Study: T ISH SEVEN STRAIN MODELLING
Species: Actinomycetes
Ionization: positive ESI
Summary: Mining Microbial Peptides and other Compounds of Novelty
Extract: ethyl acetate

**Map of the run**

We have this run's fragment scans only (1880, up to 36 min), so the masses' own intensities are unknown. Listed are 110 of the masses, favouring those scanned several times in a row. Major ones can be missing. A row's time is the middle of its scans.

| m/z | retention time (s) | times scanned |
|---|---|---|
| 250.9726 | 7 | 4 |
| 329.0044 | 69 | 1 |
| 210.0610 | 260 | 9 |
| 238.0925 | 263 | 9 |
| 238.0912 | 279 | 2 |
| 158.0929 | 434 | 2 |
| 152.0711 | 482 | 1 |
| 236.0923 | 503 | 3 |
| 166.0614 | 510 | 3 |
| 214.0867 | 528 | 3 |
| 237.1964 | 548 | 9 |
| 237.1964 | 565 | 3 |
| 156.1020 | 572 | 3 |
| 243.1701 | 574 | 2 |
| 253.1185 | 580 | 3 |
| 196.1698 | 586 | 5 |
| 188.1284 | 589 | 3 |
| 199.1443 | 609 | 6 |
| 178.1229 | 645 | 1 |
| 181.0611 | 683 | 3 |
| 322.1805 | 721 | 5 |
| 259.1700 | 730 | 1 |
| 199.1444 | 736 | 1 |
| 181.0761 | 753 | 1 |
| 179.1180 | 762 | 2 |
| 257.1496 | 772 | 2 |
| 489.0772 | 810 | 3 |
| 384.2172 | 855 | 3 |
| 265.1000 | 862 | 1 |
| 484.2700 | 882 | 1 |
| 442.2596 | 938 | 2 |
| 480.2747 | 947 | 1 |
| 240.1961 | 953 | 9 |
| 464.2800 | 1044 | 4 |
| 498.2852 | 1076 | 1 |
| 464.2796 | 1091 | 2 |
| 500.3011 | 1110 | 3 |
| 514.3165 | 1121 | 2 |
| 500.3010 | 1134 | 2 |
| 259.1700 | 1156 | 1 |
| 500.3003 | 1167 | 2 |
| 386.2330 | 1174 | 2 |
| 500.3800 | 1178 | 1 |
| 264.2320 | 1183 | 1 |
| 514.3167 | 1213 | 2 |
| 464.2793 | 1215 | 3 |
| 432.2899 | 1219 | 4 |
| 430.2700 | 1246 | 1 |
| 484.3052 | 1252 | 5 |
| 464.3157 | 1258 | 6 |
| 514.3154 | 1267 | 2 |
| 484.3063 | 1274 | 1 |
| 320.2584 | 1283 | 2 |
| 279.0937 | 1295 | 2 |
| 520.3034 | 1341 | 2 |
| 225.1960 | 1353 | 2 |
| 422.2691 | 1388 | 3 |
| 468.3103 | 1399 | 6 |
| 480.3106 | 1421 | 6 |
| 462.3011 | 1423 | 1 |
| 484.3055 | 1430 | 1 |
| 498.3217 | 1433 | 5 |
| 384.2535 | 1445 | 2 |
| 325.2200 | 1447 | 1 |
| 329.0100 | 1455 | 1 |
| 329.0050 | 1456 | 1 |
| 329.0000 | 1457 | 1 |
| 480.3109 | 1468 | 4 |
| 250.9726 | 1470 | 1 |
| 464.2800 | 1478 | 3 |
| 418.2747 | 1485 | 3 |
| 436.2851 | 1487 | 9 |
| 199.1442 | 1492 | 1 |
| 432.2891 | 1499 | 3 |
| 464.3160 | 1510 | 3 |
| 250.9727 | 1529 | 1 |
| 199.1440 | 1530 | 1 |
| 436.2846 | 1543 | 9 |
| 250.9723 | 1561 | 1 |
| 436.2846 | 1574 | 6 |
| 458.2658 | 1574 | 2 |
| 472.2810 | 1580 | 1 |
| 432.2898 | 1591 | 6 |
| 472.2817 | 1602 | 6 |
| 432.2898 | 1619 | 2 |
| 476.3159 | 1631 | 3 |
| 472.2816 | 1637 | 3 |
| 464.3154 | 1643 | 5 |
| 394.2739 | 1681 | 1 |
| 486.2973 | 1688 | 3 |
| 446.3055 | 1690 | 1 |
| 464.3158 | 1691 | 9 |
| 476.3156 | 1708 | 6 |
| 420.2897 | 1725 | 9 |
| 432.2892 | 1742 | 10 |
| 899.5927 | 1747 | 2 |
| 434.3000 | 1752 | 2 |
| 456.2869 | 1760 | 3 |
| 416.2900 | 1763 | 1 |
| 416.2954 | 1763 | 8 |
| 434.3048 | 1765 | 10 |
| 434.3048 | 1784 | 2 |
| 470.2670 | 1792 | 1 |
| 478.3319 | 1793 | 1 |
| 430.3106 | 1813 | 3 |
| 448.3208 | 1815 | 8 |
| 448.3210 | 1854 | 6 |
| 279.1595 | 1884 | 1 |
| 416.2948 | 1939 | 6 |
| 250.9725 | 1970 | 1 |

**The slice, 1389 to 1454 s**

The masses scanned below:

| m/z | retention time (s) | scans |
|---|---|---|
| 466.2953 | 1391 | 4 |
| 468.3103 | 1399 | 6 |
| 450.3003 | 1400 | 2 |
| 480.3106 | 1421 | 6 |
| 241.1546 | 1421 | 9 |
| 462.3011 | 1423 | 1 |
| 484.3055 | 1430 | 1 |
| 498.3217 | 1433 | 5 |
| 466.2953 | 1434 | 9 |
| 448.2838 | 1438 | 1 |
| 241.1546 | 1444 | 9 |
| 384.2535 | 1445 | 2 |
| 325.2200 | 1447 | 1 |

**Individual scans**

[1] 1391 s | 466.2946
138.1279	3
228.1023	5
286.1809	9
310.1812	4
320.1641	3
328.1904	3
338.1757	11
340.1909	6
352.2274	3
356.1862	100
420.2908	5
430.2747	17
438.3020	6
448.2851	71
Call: Composition C29H40NO4+; not identified further.
Assigned peaks:
228.1023 = C14H14NO2+
286.1809 = C18H24NO2+
338.1757 = C21H24NO3+
340.1909 = C21H26NO3+
356.1862 = C21H26NO4+
420.2908 = C28H38NO2+
430.2747 = C29H36NO2+
438.3020 = C28H40NO3+
448.2851 = C29H38NO3+

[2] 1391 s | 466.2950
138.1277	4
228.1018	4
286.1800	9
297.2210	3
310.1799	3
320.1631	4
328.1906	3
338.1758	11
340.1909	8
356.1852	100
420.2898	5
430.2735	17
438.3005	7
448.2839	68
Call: Composition C29H40NO4+; not identified further.
Assigned peaks:
228.1018 = C14H14NO2+
286.1800 = C18H24NO2+
338.1758 = C21H24NO3+
340.1909 = C21H26NO3+
356.1852 = C21H26NO4+
420.2898 = C28H38NO2+
430.2735 = C29H36NO2+
438.3005 = C28H40NO3+
448.2839 = C29H38NO3+

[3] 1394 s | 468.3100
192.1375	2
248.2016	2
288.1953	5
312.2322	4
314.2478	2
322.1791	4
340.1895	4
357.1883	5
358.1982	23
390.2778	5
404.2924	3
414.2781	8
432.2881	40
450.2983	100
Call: C29H42NO4+; most likely C29H41NO4 as [M+H]+. No structure assigned.
Assigned peaks:
288.1953 = C18H26NO2+
322.1791 = C21H24NO2+
358.1982 = C21H28NO4+
390.2778 = C27H36NO+
414.2781 = C29H36NO+
432.2881 = C29H38NO2+
450.2983 = C29H40NO3+

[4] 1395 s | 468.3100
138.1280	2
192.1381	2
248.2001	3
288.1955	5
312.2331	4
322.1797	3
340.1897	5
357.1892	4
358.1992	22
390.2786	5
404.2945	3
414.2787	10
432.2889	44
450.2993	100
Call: Composition C29H42NO4+; not identified further.
Assigned peaks:
288.1955 = C18H26NO2+
312.2331 = C21H30NO+
340.1897 = C21H26NO3+
358.1992 = C21H28NO4+
390.2786 = C27H36NO+
414.2787 = C29H36NO+
432.2889 = C29H38NO2+
450.2993 = C29H40NO3+

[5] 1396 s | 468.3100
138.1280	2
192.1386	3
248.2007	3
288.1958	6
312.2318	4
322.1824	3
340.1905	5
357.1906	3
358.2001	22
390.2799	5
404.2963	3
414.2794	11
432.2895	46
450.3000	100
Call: Composition C29H42NO4+; not identified further.
Assigned peaks:
288.1958 = C18H26NO2+
312.2318 = C21H30NO+
340.1905 = C21H26NO3+
358.2001 = C21H28NO4+
390.2799 = C27H36NO+
414.2794 = C29H36NO+
432.2895 = C29H38NO2+
450.3000 = C29H40NO3+

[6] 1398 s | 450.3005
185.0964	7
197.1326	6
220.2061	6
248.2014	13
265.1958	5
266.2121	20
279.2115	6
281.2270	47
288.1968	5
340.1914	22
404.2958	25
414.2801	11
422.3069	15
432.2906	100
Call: Composition C29H40NO3+; not identified further.
Assigned peaks:
185.0964 = C13H13O+
197.1326 = C15H17+
220.2061 = C15H26N+
248.2014 = C16H26NO+
265.1958 = C20H25+
266.2121 = C16H28NO2+
279.2115 = C21H27+
281.2270 = C21H29+
288.1968 = C18H26NO2+
340.1914 = C21H26NO3+
404.2958 = C28H38NO+
414.2801 = C29H36NO+
422.3069 = C28H40NO2+
432.2906 = C29H38NO2+

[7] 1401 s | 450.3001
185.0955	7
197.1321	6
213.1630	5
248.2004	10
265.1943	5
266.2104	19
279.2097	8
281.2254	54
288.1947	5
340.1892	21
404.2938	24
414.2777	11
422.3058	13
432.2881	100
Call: Composition C29H40NO3+; not identified further.
Assigned peaks:
185.0955 = C13H13O+
197.1321 = C15H17+
213.1630 = C16H21+
248.2004 = C16H26NO+
265.1943 = C20H25+
266.2104 = C16H28NO2+
279.2097 = C21H27+
281.2254 = C21H29+
288.1947 = C18H26NO2+
340.1892 = C21H26NO3+
404.2938 = C28H38NO+
414.2777 = C29H36NO+
422.3058 = C28H40NO2+
432.2881 = C29H38NO2+

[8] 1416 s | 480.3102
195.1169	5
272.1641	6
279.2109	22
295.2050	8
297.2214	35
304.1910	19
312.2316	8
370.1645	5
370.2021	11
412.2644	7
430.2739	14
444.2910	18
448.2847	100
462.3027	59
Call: Ion formula probably C30H42NO4+.
Assigned peaks:
195.1169 = C15H15+
272.1641 = C17H22NO2+
279.2109 = C21H27+
295.2050 = C21H27O+
297.2214 = C21H29O+
304.1910 = C18H26NO3+
312.2316 = C21H30NO+
370.2021 = C22H28NO4+
412.2644 = C29H34NO+
430.2739 = C29H36NO2+
444.2910 = C30H38NO2+
448.2847 = C29H38NO3+
462.3027 = C30H40NO3+

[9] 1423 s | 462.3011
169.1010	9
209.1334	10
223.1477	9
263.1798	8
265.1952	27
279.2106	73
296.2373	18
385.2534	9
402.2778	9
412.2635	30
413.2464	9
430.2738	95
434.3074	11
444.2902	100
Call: Ion formula probably C30H40NO3+. This ion alone may not settle the call.
Assigned peaks:
169.1010 = C13H13+
209.1334 = C16H17+
223.1477 = C17H19+
263.1798 = C20H23+
265.1952 = C20H25+
279.2106 = C21H27+
296.2373 = C21H30N+
385.2534 = C28H33O+
402.2778 = C28H36NO+
412.2635 = C29H34NO+
413.2464 = C29H33O2+
430.2738 = C29H36NO2+
434.3074 = C29H40NO2+
444.2902 = C30H38NO2+

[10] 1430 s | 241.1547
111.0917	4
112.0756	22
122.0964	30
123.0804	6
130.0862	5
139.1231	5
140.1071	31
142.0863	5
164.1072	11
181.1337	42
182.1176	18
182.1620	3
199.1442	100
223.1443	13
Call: C12H21N2O3+; most likely C12H20N2O3 as [M+H]+. No structure assigned.
Assigned peaks:
112.0756 = C6H10NO+
122.0964 = C8H12N+
123.0804 = C8H11O+
130.0862 = C6H12NO2+
139.1231 = C8H15N2+
140.1071 = C8H14NO+
142.0863 = C7H12NO2+
164.1072 = C10H14NO+
181.1337 = C10H17N2O+
182.1176 = C10H16NO2+
199.1442 = C10H19N2O2+
223.1443 = C12H19N2O2+

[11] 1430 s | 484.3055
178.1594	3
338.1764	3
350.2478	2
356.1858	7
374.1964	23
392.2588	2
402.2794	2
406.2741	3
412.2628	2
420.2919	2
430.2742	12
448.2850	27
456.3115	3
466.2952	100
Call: Ion formula probably C29H42NO5+.
Assigned peaks:
356.1858 = C21H26NO4+
374.1964 = C21H28NO5+
430.2742 = C29H36NO2+
448.2850 = C29H38NO3+
466.2952 = C29H40NO4+

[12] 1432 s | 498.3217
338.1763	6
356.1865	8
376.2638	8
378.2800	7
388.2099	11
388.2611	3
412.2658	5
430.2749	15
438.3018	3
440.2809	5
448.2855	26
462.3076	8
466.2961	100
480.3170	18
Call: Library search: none. Formula candidates: C30H44NO5+ 0.53; C27H48NO5S+ 0.14. Assuming C30H44NO5+: assigned product ions: 466.2961 C29H40NO4+, 448.2855 C29H38NO3+, 440.2809 C27H38NO4+, 430.2749 C29H36NO2+, 412.2658 C29H34NO+, 388.2099 C22H30NO5+, 378.2800 C26H36NO+, 376.2638 C26H34NO+, 356.1865 C21H26NO4+, 338.1763 C21H24NO3+. Losses from the precursor: CH4O to 466.2961.

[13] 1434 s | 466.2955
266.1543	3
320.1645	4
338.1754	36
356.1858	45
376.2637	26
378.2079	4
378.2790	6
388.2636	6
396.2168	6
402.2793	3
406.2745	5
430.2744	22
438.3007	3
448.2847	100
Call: Composition C29H40NO4+; not identified further.
Assigned peaks:
320.1645 = C21H22NO2+
338.1754 = C21H24NO3+
356.1858 = C21H26NO4+
376.2637 = C26H34NO+
378.2790 = C26H36NO+
388.2636 = C27H34NO+
396.2168 = C24H30NO4+
406.2745 = C27H36NO2+
430.2744 = C29H36NO2+
448.2847 = C29H38NO3+

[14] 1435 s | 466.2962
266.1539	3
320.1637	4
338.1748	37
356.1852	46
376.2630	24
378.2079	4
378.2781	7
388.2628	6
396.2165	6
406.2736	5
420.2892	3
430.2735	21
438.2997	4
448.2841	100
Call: Composition C29H40NO4+; not identified further.
Assigned peaks:
338.1748 = C21H24NO3+
356.1852 = C21H26NO4+
376.2630 = C26H34NO+
378.2781 = C26H36NO+
388.2628 = C27H34NO+
396.2165 = C24H30NO4+
406.2736 = C27H36NO2+
430.2735 = C29H36NO2+
448.2841 = C29H38NO3+

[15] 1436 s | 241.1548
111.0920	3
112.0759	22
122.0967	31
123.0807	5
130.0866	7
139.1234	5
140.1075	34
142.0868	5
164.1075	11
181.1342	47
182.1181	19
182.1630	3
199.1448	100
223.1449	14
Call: C12H21N2O3+; most likely C12H20N2O3 as [M+H]+. No structure assigned.
Assigned peaks:
112.0759 = C6H10NO+
122.0967 = C8H12N+
123.0807 = C8H11O+
130.0866 = C6H12NO2+
139.1234 = C8H15N2+
140.1075 = C8H14NO+
142.0868 = C7H12NO2+
164.1075 = C10H14NO+
181.1342 = C10H17N2O+
182.1181 = C10H16NO2+
199.1448 = C10H19N2O2+
223.1449 = C12H19N2O2+

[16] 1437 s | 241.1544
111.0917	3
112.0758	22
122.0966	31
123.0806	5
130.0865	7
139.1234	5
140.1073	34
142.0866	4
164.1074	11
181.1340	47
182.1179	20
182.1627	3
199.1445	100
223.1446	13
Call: C12H21N2O3+; most likely C12H20N2O3 as [M+H]+. No structure assigned.
Assigned peaks:
112.0758 = C6H10NO+
122.0966 = C8H12N+
123.0806 = C8H11O+
130.0865 = C6H12NO2+
139.1234 = C8H15N2+
140.1073 = C8H14NO+
142.0866 = C7H12NO2+
164.1074 = C10H14NO+
181.1340 = C10H17N2O+
182.1179 = C10H16NO2+
199.1445 = C10H19N2O2+
223.1446 = C12H19N2O2+

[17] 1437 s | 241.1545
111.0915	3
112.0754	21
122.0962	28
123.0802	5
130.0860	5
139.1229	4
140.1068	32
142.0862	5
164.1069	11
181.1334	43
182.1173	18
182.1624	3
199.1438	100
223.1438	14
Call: C12H21N2O3+; most likely C12H20N2O3 as [M+H]+. No structure assigned.
Assigned peaks:
112.0754 = C6H10NO+
122.0962 = C8H12N+
123.0802 = C8H11O+
130.0860 = C6H12NO2+
139.1229 = C8H15N2+
140.1068 = C8H14NO+
142.0862 = C7H12NO2+
164.1069 = C10H14NO+
181.1334 = C10H17N2O+
182.1173 = C10H16NO2+
199.1438 = C10H19N2O2+
223.1438 = C12H19N2O2+

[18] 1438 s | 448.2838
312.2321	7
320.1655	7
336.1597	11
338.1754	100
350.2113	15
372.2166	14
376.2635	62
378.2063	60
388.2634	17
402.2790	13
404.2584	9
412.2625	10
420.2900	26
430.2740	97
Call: Ion formula probably C29H38NO3+.
Assigned peaks:
312.2321 = C21H30NO+
320.1655 = C21H22NO2+
336.1597 = C21H22NO3+
338.1754 = C21H24NO3+
350.2113 = C23H28NO2+
376.2635 = C26H34NO+
378.2063 = C24H28NO3+
388.2634 = C27H34NO+
402.2790 = C28H36NO+
404.2584 = C27H34NO2+
412.2625 = C29H34NO+
420.2900 = C28H38NO2+
430.2740 = C29H36NO2+

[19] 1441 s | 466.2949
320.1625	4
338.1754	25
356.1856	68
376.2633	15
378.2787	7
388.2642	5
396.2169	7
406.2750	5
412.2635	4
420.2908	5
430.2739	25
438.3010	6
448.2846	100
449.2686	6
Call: Composition C29H40NO4+; not identified further.
Assigned peaks:
320.1625 = C21H22NO2+
338.1754 = C21H24NO3+
356.1856 = C21H26NO4+
376.2633 = C26H34NO+
378.2787 = C26H36NO+
388.2642 = C27H34NO+
396.2169 = C24H30NO4+
406.2750 = C27H36NO2+
412.2635 = C29H34NO+
420.2908 = C28H38NO2+
430.2739 = C29H36NO2+
438.3010 = C28H40NO3+
448.2846 = C29H38NO3+
449.2686 = C29H37O4+

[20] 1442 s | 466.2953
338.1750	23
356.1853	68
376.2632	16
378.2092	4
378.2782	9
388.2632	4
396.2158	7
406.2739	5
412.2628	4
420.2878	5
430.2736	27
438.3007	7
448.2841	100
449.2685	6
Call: Composition C29H40NO4+; not identified further.
Assigned peaks:
338.1750 = C21H24NO3+
356.1853 = C21H26NO4+
376.2632 = C26H34NO+
378.2782 = C26H36NO+
388.2632 = C27H34NO+
396.2158 = C24H30NO4+
406.2739 = C27H36NO2+
412.2628 = C29H34NO+
420.2878 = C28H38NO2+
430.2736 = C29H36NO2+
438.3007 = C28H40NO3+
448.2841 = C29H38NO3+
449.2685 = C29H37O4+

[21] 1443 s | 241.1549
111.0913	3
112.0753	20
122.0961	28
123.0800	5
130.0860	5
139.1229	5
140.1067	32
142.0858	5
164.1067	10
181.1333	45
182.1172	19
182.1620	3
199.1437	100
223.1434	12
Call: C12H21N2O3+; most likely C12H20N2O3 as [M+H]+. No structure assigned.
Assigned peaks:
112.0753 = C6H10NO+
122.0961 = C8H12N+
123.0800 = C8H11O+
130.0860 = C6H12NO2+
139.1229 = C8H15N2+
140.1067 = C8H14NO+
142.0858 = C7H12NO2+
164.1067 = C10H14NO+
181.1333 = C10H17N2O+
182.1172 = C10H16NO2+
199.1437 = C10H19N2O2+
223.1434 = C12H19N2O2+

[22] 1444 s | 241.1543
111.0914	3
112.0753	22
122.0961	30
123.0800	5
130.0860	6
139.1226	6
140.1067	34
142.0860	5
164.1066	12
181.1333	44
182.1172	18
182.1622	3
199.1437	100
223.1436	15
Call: Composition C12H21N2O3+; not identified further.
Assigned peaks:
112.0753 = C6H10NO+
122.0961 = C8H12N+
123.0800 = C8H11O+
130.0860 = C6H12NO2+
139.1226 = C8H15N2+
140.1067 = C8H14NO+
142.0860 = C7H12NO2+
164.1066 = C10H14NO+
181.1333 = C10H17N2O+
182.1172 = C10H16NO2+
199.1437 = C10H19N2O2+
223.1436 = C12H19N2O2+

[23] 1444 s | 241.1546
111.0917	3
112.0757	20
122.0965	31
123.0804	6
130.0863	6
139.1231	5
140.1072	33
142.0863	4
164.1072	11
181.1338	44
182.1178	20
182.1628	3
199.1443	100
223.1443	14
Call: Composition C12H21N2O3+; not identified further.
Assigned peaks:
112.0757 = C6H10NO+
122.0965 = C8H12N+
123.0804 = C8H11O+
130.0863 = C6H12NO2+
139.1231 = C8H15N2+
140.1072 = C8H14NO+
142.0863 = C7H12NO2+
164.1072 = C10H14NO+
181.1338 = C10H17N2O+
182.1178 = C10H16NO2+
199.1443 = C10H19N2O2+
223.1443 = C12H19N2O2+

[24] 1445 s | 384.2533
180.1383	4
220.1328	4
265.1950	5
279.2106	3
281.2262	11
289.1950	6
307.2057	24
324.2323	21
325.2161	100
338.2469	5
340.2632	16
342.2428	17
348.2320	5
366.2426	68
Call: C24H34NO3+; most likely C24H33NO3 as [M+H]+. No structure assigned.
Assigned peaks:
220.1328 = C13H18NO2+
265.1950 = C20H25+
281.2262 = C21H29+
289.1950 = C22H25+
307.2057 = C22H27O+
324.2323 = C22H30NO+
325.2161 = C22H29O2+
338.2469 = C23H32NO+
340.2632 = C23H34NO+
342.2428 = C22H32NO2+
348.2320 = C24H30NO+
366.2426 = C24H32NO2+

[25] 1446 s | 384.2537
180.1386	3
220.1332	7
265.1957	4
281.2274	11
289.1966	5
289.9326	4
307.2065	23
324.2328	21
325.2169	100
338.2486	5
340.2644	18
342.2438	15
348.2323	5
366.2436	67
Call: C24H34NO3+; most likely C24H33NO3 as [M+H]+. No structure assigned.
Assigned peaks:
220.1332 = C13H18NO2+
281.2274 = C21H29+
289.1966 = C22H25+
307.2065 = C22H27O+
324.2328 = C22H30NO+
325.2169 = C22H29O2+
338.2486 = C23H32NO+
340.2644 = C23H34NO+
342.2438 = C22H32NO2+
348.2323 = C24H30NO+
366.2436 = C24H32NO2+

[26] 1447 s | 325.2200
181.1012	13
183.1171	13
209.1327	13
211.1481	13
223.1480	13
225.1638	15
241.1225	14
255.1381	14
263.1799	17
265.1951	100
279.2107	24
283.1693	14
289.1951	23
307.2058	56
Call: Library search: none. No formula scored well.

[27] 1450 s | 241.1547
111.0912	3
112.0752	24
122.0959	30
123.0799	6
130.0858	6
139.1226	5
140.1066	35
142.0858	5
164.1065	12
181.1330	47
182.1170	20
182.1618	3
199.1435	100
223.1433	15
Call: Composition C12H21N2O3+; not identified further.
Assigned peaks:
112.0752 = C6H10NO+
122.0959 = C8H12N+
123.0799 = C8H11O+
130.0858 = C6H12NO2+
139.1226 = C8H15N2+
140.1066 = C8H14NO+
142.0858 = C7H12NO2+
164.1065 = C10H14NO+
181.1330 = C10H17N2O+
182.1170 = C10H16NO2+
199.1435 = C10H19N2O2+
223.1433 = C12H19N2O2+

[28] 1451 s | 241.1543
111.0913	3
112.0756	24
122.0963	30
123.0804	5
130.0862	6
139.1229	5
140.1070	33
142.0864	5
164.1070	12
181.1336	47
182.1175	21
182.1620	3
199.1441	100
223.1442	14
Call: Composition C12H21N2O3+; not identified further.
Assigned peaks:
112.0756 = C6H10NO+
122.0963 = C8H12N+
123.0804 = C8H11O+
130.0862 = C6H12NO2+
139.1229 = C8H15N2+
140.1070 = C8H14NO+
142.0864 = C7H12NO2+
164.1070 = C10H14NO+
181.1336 = C10H17N2O+
182.1175 = C10H16NO2+
199.1441 = C10H19N2O2+
223.1442 = C12H19N2O2+

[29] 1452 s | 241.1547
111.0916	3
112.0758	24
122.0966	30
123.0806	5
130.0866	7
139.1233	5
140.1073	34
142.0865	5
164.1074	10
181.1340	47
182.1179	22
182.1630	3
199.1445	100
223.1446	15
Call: Composition C12H21N2O3+; not identified further.
Assigned peaks:
112.0758 = C6H10NO+
122.0966 = C8H12N+
123.0806 = C8H11O+
130.0866 = C6H12NO2+
139.1233 = C8H15N2+
140.1073 = C8H14NO+
142.0865 = C7H12NO2+
164.1074 = C10H14NO+
181.1340 = C10H17N2O+
182.1179 = C10H16NO2+
199.1445 = C10H19N2O2+
223.1446 = C12H19N2O2+

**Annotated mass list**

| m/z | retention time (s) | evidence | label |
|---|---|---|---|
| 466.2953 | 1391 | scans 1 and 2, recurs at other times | C29H40NO4+ (perhaps background, or a peak's tail) |
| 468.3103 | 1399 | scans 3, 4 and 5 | probably C29H41NO4 [M+H]+ |
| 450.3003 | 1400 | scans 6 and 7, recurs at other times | C29H40NO3+ (perhaps background, or a peak's tail) |
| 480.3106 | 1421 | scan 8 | tentatively C30H42NO4+ |
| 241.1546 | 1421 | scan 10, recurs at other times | probably C12H20N2O3 [M+H]+ (perhaps background, or a peak's tail) |
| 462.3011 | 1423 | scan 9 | tentatively C30H40NO3+ |
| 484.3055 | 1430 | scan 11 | tentatively C29H42NO5+ |
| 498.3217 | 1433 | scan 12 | not assigned |
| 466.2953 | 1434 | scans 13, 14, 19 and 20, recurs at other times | C29H40NO4+ (perhaps background, or a peak's tail) |
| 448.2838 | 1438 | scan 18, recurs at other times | tentatively C29H38NO3+ (perhaps background, or a peak's tail) |
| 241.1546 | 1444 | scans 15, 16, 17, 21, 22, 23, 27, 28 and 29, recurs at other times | probably C12H20N2O3 [M+H]+ (perhaps background, or a peak's tail) |
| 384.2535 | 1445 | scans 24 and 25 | probably C24H33NO3 [M+H]+ |
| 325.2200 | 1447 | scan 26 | not assigned |